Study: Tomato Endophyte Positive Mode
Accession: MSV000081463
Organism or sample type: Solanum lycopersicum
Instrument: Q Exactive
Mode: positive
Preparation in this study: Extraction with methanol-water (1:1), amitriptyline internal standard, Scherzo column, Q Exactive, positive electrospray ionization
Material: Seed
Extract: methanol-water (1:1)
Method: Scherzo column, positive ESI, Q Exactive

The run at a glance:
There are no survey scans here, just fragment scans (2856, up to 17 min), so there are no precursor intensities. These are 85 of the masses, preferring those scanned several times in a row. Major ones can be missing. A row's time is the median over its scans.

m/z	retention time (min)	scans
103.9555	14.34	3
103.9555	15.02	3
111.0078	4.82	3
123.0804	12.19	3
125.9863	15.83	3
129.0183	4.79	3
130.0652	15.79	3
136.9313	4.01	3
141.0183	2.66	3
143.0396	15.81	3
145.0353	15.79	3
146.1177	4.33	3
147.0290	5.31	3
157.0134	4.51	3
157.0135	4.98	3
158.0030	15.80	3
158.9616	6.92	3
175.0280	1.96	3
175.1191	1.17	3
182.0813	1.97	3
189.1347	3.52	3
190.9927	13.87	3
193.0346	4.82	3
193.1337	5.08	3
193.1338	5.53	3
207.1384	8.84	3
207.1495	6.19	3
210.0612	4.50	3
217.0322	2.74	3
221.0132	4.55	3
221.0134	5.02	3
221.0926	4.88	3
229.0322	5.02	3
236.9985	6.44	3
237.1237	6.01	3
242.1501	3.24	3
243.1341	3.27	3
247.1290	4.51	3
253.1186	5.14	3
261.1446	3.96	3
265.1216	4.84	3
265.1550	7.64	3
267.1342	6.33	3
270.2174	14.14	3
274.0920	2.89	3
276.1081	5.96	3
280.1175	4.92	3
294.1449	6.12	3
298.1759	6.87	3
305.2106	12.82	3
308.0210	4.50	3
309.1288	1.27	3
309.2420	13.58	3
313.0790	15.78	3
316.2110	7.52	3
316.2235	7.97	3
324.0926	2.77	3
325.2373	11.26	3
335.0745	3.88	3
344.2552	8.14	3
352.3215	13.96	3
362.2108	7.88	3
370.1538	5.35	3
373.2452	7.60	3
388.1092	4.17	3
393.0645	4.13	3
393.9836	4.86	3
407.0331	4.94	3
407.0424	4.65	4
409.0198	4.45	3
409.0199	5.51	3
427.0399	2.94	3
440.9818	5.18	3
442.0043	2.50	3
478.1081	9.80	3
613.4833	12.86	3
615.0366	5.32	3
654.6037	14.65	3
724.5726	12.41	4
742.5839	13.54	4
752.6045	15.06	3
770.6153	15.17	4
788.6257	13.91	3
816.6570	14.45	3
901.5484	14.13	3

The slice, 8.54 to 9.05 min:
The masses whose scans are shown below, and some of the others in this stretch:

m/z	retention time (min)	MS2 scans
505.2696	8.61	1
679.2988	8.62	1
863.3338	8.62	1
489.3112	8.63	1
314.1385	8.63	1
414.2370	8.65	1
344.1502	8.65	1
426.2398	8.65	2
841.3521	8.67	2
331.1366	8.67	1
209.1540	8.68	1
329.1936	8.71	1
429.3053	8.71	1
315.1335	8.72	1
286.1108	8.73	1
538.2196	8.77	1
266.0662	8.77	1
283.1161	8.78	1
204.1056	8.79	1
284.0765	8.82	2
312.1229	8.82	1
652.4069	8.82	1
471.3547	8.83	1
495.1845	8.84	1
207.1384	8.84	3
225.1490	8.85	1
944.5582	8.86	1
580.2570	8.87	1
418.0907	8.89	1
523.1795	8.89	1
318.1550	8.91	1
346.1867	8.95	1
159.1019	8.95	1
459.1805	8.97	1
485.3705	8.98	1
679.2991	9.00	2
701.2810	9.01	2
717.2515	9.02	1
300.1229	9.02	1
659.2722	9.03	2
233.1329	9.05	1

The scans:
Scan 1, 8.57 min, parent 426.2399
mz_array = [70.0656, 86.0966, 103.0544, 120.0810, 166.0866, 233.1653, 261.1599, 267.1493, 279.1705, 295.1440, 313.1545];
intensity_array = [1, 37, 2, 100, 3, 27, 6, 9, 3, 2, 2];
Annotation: Ion C24H32N3O4+, likely [M+H]+ of C24H31N3O4; structure open. (p = 1.00).
Peak formulas, by exact mass:
  86.0966 C5H12N+
  120.0810 C8H10N+
  233.1653 C14H21N2O+
  261.1599 C15H21N2O2+
  267.1493 C17H19N2O+
Candidates for C24H31N3O4 [M+H]+, with the chance of each:
  Phe-Leu-Phe, CC(C)CC(NC(=O)C(N)Cc1ccccc1)C(=O)NC(Cc1ccccc1)C(=O)O: 0.25
  Leu-Phe-Phe, CC(C)CC(N)C(=O)NC(Cc1ccccc1)C(=O)NC(Cc1ccccc1)C(=O)O: 0.14
  Phe-Phe-Leu, CC(C)CC(NC(=O)C(Cc1ccccc1)NC(=O)C(N)Cc1ccccc1)C(=O)O: 0.04
  Phe-Ile-Phe, CCC(C)C(NC(=O)C(N)Cc1ccccc1)C(=O)NC(Cc1ccccc1)C(=O)O: 0.03
  none of these: 0.54

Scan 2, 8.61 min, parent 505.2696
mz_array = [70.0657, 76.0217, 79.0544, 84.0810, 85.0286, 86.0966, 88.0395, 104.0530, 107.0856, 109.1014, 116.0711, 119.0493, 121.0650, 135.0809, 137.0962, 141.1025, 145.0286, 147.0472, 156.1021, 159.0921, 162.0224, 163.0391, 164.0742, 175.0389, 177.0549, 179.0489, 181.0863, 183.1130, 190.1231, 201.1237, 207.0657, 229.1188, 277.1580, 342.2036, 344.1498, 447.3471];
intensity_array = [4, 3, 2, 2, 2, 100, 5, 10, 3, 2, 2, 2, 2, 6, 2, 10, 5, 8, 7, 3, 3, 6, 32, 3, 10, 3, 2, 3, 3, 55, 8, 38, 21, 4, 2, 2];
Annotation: Ion formula probably C22H41N4O7S+. (p = 0.80).
Peak formulas, by exact mass:
  70.0657 C4H8N+
  86.0966 C5H12N+
  88.0395 C3H6NO2+
  104.0530 C4H10NS+
  135.0809 C9H11O+
  141.1025 C7H13N2O+
  145.0286 C9H5O2+
  147.0472 C6H11O2S+
  156.1021 C8H14NO2+
  163.0391 C9H7O3+
  164.0742 C6H14NO2S+
  177.0549 C10H9O3+
  201.1237 C9H17N2O3+
  229.1188 C10H17N2O4+
  342.2036 C16H28N3O5+

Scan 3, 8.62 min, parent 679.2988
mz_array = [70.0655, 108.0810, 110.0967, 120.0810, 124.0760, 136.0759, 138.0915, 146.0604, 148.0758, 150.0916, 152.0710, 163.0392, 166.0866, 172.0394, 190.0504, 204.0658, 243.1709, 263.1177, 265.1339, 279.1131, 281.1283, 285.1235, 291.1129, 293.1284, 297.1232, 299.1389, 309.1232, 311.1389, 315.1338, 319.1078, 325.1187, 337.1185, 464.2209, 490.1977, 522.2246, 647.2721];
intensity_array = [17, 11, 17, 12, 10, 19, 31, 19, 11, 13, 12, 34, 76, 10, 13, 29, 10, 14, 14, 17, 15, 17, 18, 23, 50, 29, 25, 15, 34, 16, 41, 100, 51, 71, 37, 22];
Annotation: [M+H]+ of C35H42N4O10; best candidate, uncertain: Hv-NCC-1, COC(=O)C1C(=O)c2c([nH]c(Cc3[nH]c(C=O)c(C)c3CCO)c2C)C1c1[nH]c(CC2NC(=O)C(C(O)CO)=C2C)c(C)c1CCC(=O)O. (p = 0.58).
Peak formulas, by exact mass:
  70.0655 C4H8N+
  108.0810 C7H10N+
  110.0967 C7H12N+
  120.0810 C8H10N+
  124.0760 C7H10NO+
  136.0759 C8H10NO+
  138.0915 C8H12NO+
  146.0604 C9H8NO+
  148.0758 C9H10NO+
  150.0916 C9H12NO+
  152.0710 C8H10NO2+
  163.0392 C9H7O3+
  166.0866 C9H12NO2+
  172.0394 C10H6NO2+
  190.0504 C10H8NO3+
  204.0658 C11H10NO3+
  243.1709 C12H23N2O3+
  263.1177 C17H15N2O+
  265.1339 C17H17N2O+
  279.1131 C17H15N2O2+
  281.1283 C17H17N2O2+
  285.1235 C16H17N2O3+
  291.1129 C18H15N2O2+
  293.1284 C18H17N2O2+
  297.1232 C17H17N2O3+
  299.1389 C17H19N2O3+
  309.1232 C18H17N2O3+
  311.1389 C18H19N2O3+
  315.1338 C17H19N2O4+
  319.1078 C19H15N2O3+
  325.1187 C18H17N2O4+
  337.1185 C19H17N2O4+
  490.1977 C27H28N3O6+
  522.2246 C28H32N3O7+
  647.2721 C34H39N4O9+ (loss of CH4O)
Candidates for C35H42N4O10 [M+H]+, with the chance of each:
  Hv-NCC-1, COC(=O)C1C(=O)c2c([nH]c(Cc3[nH]c(C=O)c(C)c3CCO)c2C)C1c1[nH]c(CC2NC(=O)C(C(O)CO)=C2C)c(C)c1CCC(=O)O: 0.58
  none of these: 0.42

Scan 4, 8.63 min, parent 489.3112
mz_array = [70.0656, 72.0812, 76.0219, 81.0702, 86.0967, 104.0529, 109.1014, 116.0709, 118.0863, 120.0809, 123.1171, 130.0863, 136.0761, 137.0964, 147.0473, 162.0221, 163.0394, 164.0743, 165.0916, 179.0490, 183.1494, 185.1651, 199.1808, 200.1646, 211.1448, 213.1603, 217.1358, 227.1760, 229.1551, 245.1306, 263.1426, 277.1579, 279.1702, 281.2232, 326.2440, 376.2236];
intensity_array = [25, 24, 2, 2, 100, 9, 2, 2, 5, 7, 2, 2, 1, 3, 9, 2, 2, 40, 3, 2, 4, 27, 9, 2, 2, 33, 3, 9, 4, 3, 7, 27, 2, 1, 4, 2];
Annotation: By mass alone: 120.0809 C8H10N+, 86.0967 C5H12N+, 72.0812 C4H10N+, 70.0656 C4H8N+. Candidate ion formulas, none certain: C23H45N4O5S+ 0.20.

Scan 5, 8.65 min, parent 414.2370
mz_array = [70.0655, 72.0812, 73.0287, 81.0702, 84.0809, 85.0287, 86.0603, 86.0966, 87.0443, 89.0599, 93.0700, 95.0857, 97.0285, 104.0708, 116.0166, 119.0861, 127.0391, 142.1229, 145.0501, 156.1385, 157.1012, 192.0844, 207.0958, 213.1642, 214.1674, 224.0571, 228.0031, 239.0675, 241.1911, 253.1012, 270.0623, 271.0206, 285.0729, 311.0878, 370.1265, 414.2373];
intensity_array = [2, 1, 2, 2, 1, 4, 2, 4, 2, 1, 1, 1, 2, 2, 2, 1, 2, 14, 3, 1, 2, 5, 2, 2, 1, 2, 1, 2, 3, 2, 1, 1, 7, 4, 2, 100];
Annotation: By mass alone: 157.1012 C12H13+, 156.1385 C9H18NO+, 142.1229 C8H16NO+, 127.0391 C6H7O3+, 119.0861 C9H11+, 104.0708 C4H10NO2+, 97.0285 C5H5O2+, 95.0857 C7H11+, 93.0700 C7H9+, 89.0599 C4H9O2+, 87.0443 C4H7O2+, 86.0966 C5H12N+, 86.0603 C4H8NO+, 85.0287 C4H5O2+, 84.0809 C5H10N+, 81.0702 C6H9+, 73.0287 C3H5O2+, 72.0812 C4H10N+, 70.0655 C4H8N+.

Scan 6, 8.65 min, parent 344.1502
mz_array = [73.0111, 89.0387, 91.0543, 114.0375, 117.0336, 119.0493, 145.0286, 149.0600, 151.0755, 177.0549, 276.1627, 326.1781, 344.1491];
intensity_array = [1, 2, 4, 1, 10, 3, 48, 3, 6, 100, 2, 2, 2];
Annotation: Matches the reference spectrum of n-feruloyl-3-methoxytyramine. Formula C19H21NO5, ion [M+H]+, structure COc1cc(C=CC(O)=NCCc2ccc(O)c(OC)c2)ccc1O.
Peak formulas, by exact mass:
  117.0336 C8H5O+
  119.0493 C8H7O+
  145.0286 C9H5O2+
  149.0600 C9H9O2+
  151.0755 C9H11O2+
  177.0549 C10H9O3+
  344.1491 C19H22NO5+ precursor

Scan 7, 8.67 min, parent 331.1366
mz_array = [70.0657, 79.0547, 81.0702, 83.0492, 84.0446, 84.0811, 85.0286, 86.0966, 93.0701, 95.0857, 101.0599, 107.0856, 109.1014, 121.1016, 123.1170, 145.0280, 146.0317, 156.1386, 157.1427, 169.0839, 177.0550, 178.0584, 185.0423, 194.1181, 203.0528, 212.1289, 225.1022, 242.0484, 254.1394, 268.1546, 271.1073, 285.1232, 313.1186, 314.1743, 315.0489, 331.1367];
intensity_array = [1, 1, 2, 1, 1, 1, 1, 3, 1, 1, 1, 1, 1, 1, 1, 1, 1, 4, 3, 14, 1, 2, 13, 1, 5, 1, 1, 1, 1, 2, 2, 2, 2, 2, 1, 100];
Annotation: Losses from the precursor: C6H10O5 to 169.0839. By mass alone: 156.1386 C9H18NO+, 123.1170 C9H15+, 107.0856 C8H11+, 93.0701 C7H9+, 86.0966 C5H12N+, 85.0286 C4H5O2+, 84.0446 C4H6NO+, 83.0492 C5H7O+, 81.0702 C6H9+, 70.0657 C4H8N+.

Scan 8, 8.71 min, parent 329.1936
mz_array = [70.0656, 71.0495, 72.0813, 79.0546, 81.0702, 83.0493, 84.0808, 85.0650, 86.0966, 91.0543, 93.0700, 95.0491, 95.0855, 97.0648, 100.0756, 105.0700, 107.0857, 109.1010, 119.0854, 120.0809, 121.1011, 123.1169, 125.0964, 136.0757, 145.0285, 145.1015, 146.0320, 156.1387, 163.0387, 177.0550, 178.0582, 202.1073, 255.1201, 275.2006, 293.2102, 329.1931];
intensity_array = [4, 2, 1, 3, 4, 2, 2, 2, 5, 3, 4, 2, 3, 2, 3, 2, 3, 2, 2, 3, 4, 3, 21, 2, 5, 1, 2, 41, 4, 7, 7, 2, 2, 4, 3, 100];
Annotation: By mass alone: 156.1387 C9H18NO+, 125.0964 C8H13O+, 123.1169 C9H15+, 121.1011 C9H13+, 120.0809 C8H10N+, 119.0854 C9H11+, 107.0857 C8H11+, 95.0855 C7H11+, 93.0700 C7H9+, 91.0543 C7H7+, 86.0966 C5H12N+, 84.0808 C5H10N+, 83.0493 C5H7O+, 81.0702 C6H9+, 79.0546 C6H7+, 71.0495 C4H7O+, 70.0656 C4H8N+.

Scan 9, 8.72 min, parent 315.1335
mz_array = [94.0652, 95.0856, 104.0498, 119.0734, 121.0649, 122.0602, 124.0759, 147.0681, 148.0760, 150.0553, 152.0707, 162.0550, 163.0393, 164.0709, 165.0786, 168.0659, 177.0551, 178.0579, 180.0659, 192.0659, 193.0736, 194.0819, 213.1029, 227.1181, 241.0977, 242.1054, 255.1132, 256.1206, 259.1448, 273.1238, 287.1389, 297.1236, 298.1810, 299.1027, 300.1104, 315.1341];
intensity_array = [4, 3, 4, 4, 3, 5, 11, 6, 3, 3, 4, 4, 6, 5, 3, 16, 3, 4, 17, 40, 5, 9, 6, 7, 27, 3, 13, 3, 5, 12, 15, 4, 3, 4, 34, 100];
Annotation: Likely metal adduct ion. (p = 0.64)

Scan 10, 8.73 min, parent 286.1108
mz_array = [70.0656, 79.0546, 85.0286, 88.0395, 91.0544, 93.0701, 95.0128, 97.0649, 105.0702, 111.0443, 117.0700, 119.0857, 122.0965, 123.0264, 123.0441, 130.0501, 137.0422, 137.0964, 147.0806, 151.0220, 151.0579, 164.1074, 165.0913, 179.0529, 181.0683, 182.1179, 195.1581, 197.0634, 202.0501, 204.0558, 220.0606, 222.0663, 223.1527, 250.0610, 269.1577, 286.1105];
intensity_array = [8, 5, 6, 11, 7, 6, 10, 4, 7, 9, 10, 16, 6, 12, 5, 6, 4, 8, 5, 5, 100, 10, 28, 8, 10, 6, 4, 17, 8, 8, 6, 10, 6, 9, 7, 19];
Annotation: Ion formula probably C13H20NO4S+. (p = 0.80).
Peak formulas, by exact mass:
  70.0656 C4H8N+
  79.0546 C6H7+
  85.0286 C4H5O2+
  88.0395 C3H6NO2+
  91.0544 C7H7+
  93.0701 C7H9+
  95.0128 C5H3O2+
  97.0649 C6H9O+
  105.0702 C8H9+
  111.0443 C6H7O2+
  117.0700 C9H9+
  119.0857 C9H11+
  122.0965 C8H12N+
  123.0264 C7H7S+
  123.0441 C7H7O2+
  130.0501 C5H8NO3+
  137.0422 C8H9S+
  137.0964 C9H13O+
  147.0806 C10H11O+
  151.0220 C8H7OS+
  151.0579 C9H11S+
  164.1074 C10H14NO+
  165.0913 C10H13O2+
  179.0529 C10H11OS+
  181.0683 C10H13OS+
  182.1179 C10H16NO2+
  197.0634 C10H13O2S+ (loss of C3H7NO2)
  286.1105 C13H20NO4S+ precursor

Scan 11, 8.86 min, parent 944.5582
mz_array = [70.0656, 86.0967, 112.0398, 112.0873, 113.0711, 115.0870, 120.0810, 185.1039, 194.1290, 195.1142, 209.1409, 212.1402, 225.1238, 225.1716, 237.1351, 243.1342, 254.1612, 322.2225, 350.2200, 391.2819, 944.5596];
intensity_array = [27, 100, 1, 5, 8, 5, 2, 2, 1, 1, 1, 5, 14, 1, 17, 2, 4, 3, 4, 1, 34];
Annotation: By mass alone: 115.0870 C5H11N2O+, 113.0711 C5H9N2O+, 86.0967 C5H12N+, 70.0656 C4H8N+.

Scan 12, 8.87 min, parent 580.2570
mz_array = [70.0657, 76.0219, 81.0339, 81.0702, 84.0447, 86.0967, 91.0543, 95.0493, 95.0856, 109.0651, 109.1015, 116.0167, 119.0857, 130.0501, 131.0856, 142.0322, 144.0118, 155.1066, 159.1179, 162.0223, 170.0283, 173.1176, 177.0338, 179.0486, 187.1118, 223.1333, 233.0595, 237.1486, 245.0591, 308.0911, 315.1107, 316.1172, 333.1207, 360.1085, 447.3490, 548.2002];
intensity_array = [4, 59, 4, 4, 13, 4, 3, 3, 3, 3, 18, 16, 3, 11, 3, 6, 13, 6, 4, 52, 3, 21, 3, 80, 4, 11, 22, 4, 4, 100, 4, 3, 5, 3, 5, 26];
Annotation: By mass alone: 173.1176 C9H17O3+, 130.0501 C5H8NO3+, 109.1015 C8H13+, 84.0447 C4H6NO+. Candidate ion formulas, none certain: C29H42NO9S+ 0.43.

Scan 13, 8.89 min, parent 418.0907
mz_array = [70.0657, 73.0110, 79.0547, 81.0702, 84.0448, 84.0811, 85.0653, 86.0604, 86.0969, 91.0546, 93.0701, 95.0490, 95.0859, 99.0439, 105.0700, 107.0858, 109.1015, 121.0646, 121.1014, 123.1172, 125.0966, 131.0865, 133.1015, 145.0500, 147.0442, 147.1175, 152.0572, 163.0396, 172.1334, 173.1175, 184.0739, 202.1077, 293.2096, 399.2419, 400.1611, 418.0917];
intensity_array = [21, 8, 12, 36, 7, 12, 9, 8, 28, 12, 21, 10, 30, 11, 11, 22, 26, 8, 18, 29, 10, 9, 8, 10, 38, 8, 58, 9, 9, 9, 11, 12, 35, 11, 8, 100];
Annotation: By mass alone: 147.1175 C11H15+, 133.1015 C10H13+, 131.0865 C10H11+, 125.0966 C8H13O+, 123.1172 C9H15+, 121.1014 C9H13+, 109.1015 C8H13+, 107.0858 C8H11+, 105.0700 C8H9+, 95.0859 C7H11+, 93.0701 C7H9+, 91.0546 C7H7+, 86.0969 C5H12N+, 86.0604 C4H8NO+, 85.0653 C5H9O+, 84.0811 C5H10N+, 84.0448 C4H6NO+, 81.0702 C6H9+, 79.0547 C6H7+, 70.0657 C4H8N+.

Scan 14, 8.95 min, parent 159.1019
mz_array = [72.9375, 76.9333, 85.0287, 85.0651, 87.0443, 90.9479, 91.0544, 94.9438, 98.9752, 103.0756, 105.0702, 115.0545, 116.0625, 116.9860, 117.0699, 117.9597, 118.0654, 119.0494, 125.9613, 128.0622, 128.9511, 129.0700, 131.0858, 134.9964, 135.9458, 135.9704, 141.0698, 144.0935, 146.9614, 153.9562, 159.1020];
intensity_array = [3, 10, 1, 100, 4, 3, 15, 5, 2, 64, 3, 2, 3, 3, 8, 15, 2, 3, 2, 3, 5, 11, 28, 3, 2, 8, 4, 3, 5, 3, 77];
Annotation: Ion C8H15O3+, likely [M+H]+ of C8H14O3; structure open. (p = 0.79).
Peak formulas, by exact mass:
  85.0651 C5H9O+ (loss of C3H6O2)
  91.0544 C7H7+
  103.0756 C5H11O2+ (loss of C3H4O)
  159.1020 C8H15O3+ precursor
Candidates for C8H14O3 [M+H]+, with the chance of each:
  oxolan-2-ylmethyl propanoate, CCC(=O)OCC1CCCO1: 0.41
  3-oxopropyl 3-methylbutanoate, CC(C)CC(=O)OCCC=O: 0.04
  none of these: 0.55

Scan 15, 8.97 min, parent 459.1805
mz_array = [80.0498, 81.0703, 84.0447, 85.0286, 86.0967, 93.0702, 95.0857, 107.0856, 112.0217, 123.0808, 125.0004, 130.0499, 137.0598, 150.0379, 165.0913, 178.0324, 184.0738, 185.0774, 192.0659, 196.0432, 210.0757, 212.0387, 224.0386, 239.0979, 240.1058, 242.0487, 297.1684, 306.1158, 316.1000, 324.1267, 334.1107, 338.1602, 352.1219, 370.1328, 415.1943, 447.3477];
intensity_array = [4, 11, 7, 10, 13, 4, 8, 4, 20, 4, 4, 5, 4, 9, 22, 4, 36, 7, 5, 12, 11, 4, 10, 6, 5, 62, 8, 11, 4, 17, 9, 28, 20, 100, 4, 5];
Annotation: By mass alone: 130.0499 C5H8NO3+, 95.0857 C7H11+, 86.0967 C5H12N+, 85.0286 C4H5O2+, 84.0447 C4H6NO+, 81.0703 C6H9+. Candidate ion formulas, none certain: C20H31N2O8S+ 0.13.

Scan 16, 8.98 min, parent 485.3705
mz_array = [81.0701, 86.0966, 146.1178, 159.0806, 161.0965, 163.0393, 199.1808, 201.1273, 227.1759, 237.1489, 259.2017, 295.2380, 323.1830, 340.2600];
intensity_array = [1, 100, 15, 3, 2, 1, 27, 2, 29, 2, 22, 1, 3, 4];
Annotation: [M+H]+ of C25H48N4O5; a weak lead is COC(=O)C(CC(C)C)NC(=O)C(CC(C)C)NC(=O)C(CC(C)C)NC(=O)C(N)CC(C)C or something close to it. (p = 0.51).
Peak formulas, by exact mass:
  86.0966 C5H12N+
  146.1178 C7H16NO2+
  199.1808 C11H23N2O+
  227.1759 C12H23N2O2+
  259.2017 C13H27N2O3+
  340.2600 C18H34N3O3+
Candidates for C25H48N4O5 [M+H]+, with the chance of each:
  COC(=O)C(CC(C)C)NC(=O)C(CC(C)C)NC(=O)C(CC(C)C)NC(=O)C(N)CC(C)C: 0.34
  none of these: 0.66

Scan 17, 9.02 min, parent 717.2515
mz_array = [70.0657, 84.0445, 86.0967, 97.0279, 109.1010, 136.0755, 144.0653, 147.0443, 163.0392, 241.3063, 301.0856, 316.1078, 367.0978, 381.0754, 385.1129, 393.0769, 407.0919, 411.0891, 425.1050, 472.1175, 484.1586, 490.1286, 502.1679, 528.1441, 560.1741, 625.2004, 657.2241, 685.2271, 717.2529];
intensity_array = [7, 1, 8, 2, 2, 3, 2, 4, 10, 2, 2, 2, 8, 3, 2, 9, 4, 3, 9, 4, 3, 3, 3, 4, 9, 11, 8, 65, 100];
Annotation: Losses from the precursor: CH4O to 685.2271. By mass alone: 86.0967 C5H12N+, 70.0657 C4H8N+.

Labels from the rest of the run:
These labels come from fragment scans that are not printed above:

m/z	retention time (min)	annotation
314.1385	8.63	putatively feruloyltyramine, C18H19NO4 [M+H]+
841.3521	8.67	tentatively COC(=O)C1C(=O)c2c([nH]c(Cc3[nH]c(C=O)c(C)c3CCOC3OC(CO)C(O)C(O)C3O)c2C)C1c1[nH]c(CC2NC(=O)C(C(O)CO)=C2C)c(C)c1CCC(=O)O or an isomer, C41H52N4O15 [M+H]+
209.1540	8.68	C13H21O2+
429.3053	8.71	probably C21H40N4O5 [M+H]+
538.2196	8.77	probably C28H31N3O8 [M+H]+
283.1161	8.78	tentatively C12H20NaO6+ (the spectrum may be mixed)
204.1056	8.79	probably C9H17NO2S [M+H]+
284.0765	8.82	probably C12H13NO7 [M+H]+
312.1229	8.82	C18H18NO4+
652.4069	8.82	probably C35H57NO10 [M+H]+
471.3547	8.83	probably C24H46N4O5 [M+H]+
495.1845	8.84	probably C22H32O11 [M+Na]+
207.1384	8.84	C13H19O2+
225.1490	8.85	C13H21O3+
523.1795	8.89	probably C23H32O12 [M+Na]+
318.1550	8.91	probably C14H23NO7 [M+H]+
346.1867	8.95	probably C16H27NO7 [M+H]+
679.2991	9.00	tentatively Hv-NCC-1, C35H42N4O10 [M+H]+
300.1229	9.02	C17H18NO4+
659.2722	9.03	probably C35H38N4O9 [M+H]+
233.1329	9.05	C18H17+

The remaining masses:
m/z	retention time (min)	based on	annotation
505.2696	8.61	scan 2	tentatively C22H41N4O7S+
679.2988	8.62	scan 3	tentatively Hv-NCC-1, C35H42N4O10 [M+H]+
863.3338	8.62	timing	probably [M+Na]+ of the molecule that gives 841.3521 (C41H52N4O15)
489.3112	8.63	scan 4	unknown
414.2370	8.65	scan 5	unknown
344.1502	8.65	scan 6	putatively n-feruloyl-3-methoxytyramine, C19H21NO5 [M+H]+
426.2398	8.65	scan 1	probably C24H31N3O4 [M+H]+
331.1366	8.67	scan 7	unknown
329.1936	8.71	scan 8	unknown
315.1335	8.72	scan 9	probably a metal adduct ion
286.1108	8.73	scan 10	tentatively C13H20NO4S+
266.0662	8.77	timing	probably [M+H-H2O]+ of the molecule that gives 284.0765 (C12H13NO7)
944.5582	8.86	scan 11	unknown
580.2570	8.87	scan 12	unknown
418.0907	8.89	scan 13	unknown
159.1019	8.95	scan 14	probably C8H14O3 [M+H]+
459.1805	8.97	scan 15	unknown
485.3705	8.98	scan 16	tentatively COC(=O)C(CC(C)C)NC(=O)C(CC(C)C)NC(=O)C(CC(C)C)NC(=O)C(N)CC(C)C or an isomer, C25H48N4O5 [M+H]+
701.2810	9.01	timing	probably [M+Na]+ of the molecule that gives 679.2991 (tentatively Hv-NCC-1)
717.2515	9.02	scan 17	unknown

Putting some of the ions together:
- At 8.67 min, 2 masses probably come from one molecule, tentatively COC(=O)C1C(=O)c2c([nH]c(Cc3[nH]c(C=O)c(C)c3CCOC3OC(CO)C(O)C(O)C3O)c2C)C1c1[nH]c(CC2NC(=O)C(C(O)CO)=C2C)c(C)c1CCC(=O)O or an isomer (C41H52N4O15): 841.3521 [M+H]+ and 863.3338 [M+Na]+.
- At 8.82 min, 2 masses probably come from one molecule, C12H13NO7: 284.0765 [M+H]+ and 266.0662 [M+H-H2O]+.
- At 9.00 min, 2 masses probably come from one molecule, tentatively Hv-NCC-1 (C35H42N4O10): 679.2991 [M+H]+ and 701.2810 [M+Na]+.